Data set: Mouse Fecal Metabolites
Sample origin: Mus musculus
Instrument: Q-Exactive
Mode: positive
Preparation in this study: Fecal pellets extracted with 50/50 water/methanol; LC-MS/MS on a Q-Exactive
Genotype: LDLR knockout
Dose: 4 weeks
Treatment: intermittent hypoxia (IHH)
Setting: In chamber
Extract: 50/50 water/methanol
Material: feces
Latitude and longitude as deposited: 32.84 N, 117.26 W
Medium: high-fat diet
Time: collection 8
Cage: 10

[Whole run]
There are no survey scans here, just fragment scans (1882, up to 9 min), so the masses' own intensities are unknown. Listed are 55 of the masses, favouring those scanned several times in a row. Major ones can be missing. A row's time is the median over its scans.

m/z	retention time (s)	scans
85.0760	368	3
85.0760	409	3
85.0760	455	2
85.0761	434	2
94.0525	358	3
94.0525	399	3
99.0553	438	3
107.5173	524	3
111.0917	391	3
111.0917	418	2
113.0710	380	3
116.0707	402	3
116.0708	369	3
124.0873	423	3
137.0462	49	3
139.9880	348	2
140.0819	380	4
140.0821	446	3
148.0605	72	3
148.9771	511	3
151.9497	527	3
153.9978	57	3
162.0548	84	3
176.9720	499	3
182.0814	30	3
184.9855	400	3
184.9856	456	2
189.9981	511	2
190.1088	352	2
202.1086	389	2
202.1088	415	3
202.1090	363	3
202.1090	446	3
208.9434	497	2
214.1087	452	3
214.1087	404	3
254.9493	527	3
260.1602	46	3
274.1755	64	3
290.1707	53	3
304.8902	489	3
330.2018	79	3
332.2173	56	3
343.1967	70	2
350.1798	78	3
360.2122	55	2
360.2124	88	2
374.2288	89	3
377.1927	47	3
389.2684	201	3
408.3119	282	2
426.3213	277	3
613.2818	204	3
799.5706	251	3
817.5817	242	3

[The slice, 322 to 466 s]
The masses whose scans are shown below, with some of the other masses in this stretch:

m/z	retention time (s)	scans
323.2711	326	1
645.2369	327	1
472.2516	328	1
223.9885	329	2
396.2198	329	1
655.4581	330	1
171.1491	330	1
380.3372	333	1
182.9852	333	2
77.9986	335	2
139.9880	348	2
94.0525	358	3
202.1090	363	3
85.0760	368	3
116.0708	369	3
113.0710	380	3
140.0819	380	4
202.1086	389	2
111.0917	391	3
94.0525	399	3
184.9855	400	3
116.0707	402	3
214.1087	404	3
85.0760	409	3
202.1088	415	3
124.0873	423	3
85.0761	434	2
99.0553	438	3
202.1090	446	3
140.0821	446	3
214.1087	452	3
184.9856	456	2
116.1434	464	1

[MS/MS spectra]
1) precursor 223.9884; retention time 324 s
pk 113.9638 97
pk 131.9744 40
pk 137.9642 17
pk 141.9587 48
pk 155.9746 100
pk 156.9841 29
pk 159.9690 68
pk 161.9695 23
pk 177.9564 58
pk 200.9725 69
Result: Likely inorganic or metal-containing ion.

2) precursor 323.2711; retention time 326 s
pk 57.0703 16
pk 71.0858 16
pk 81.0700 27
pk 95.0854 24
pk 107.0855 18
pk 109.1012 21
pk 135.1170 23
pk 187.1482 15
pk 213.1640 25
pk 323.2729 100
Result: Tentative composition C24H35+. A better scan would help confirm this.
Fragment ions:
57.0703 = C4H9+
71.0858 = C5H11+
81.0700 = C6H9+
95.0854 = C7H11+
107.0855 = C8H11+
109.1012 = C8H13+
135.1170 = C10H15+
187.1482 = C14H19+
213.1640 = C16H21+
323.2729 = C24H35+ (precursor)

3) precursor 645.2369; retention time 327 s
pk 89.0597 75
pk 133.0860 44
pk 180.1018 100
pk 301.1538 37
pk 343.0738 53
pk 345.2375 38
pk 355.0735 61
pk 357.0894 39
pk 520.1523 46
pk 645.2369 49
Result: By mass alone: 89.0597 C4H9O2+. No confident formula. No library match.

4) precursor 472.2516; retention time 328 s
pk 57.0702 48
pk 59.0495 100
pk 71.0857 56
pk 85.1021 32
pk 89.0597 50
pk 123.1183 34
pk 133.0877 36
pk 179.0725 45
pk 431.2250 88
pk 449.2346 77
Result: Tentative composition C24H34N5O5+. The call may need more than this one scan.
Fragment ions:
57.0702 = C4H9+
59.0495 = C3H7O+
71.0857 = C5H11+
85.1021 = C6H13+
179.0725 = C13H9N+•

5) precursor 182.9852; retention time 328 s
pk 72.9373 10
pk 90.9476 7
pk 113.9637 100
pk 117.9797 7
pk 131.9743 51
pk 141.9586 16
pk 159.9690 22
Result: Likely inorganic or metal-containing ion.

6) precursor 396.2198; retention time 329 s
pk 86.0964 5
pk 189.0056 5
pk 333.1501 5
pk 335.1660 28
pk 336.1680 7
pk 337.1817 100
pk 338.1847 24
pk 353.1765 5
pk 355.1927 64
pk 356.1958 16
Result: Tentative formulas, best first: C21H34NO4S+ 0.62. The first would be C21H33NO4S as [M+H]+. Under C21H34NO4S+: assigned ions: 355.1927 C19H31O4S+, 353.1765 C19H29O4S+, 337.1817 C19H29O3S+, 335.1660 C19H27O3S+, 333.1501 C19H25O3S+, 86.0964 C5H12N+. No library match.

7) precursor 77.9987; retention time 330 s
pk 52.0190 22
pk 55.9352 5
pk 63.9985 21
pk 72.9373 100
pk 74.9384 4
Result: Likely inorganic or metal-containing ion. A better scan would help confirm this.

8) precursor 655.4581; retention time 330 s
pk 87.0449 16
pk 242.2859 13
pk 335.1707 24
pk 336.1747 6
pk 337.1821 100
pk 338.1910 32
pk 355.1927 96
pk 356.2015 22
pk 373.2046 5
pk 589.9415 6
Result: By mass alone: 87.0449 C4H7O2+. No confident formula. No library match.

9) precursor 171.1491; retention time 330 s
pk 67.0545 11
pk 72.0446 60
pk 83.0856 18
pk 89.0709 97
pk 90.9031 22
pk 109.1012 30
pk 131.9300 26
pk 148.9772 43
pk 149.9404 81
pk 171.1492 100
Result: Likely formula C9H18N2O ([M+H]+, ion C9H19N2O+).
Candidates for C9H18N2O [M+H]+, with the chance of each:
3-Cyclohexyl-1,1-dimethylurea, CN(C)C(=O)NC1CCCCC1, p=0.24
2-amino-N-cyclohexylpropanamide, CC(N)C(=O)NC1CCCCC1, p=0.07
not listed, p=0.69
Fragment ions:
67.0545 = C5H7+
72.0446 = C3H6NO+
83.0856 = C6H11+
89.0709 = C3H9N2O+
109.1012 = C8H13+
171.1492 = C9H19N2O+ (precursor)

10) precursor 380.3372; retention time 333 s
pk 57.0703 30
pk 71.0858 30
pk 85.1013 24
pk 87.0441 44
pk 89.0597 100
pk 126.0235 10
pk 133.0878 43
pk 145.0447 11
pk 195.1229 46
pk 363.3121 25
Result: Likely 3,6,9,12-Tetraoxatetracosan-1-ol, CCCCCCCCCCCCOCCOCCOCCOCCO or a close isomer (C20H42O5, [M+NH4]+). Likely class: Organooxygen compounds.
Fragment ions:
57.0703 = C4H9+
71.0858 = C5H11+
85.1013 = C6H13+
87.0441 = C4H7O2+
195.1229 = C8H19O5+
363.3121 = C20H43O5+

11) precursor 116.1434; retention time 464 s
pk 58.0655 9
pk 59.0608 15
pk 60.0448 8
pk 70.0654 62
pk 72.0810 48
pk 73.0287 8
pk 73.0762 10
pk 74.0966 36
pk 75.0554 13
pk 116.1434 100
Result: Likely formula C7H17N ([M+H]+, ion C7H18N+).

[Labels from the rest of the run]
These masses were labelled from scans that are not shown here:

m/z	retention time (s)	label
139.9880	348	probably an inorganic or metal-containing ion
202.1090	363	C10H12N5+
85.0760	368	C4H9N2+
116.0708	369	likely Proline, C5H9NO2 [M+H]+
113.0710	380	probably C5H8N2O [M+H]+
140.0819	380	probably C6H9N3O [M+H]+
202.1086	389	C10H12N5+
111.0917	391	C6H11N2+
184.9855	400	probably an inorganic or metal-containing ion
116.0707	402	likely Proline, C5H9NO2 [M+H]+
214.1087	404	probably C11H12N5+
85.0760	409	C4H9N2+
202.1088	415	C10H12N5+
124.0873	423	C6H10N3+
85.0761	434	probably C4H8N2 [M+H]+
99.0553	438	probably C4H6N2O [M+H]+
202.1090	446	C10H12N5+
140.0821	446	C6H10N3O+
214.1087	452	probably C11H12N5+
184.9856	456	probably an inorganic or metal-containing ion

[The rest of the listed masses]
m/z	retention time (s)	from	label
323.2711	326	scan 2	tentatively C24H35+
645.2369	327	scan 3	unknown
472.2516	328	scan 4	tentatively C24H34N5O5+
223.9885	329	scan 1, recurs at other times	probably an inorganic or metal-containing ion (perhaps background, or a peak's tail)
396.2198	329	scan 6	unknown
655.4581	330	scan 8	unknown
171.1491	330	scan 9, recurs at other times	probably C9H18N2O [M+H]+ (perhaps background, or a peak's tail)
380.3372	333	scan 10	likely 3,6,9,12-Tetraoxatetracosan-1-ol or an isomer, C20H42O5 [M+NH4]+, usually a lab contaminant
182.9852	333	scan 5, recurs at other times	probably an inorganic or metal-containing ion (perhaps background, or a peak's tail)
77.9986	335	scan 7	probably an inorganic or metal-containing ion
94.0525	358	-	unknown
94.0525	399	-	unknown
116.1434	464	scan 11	probably C7H17N [M+H]+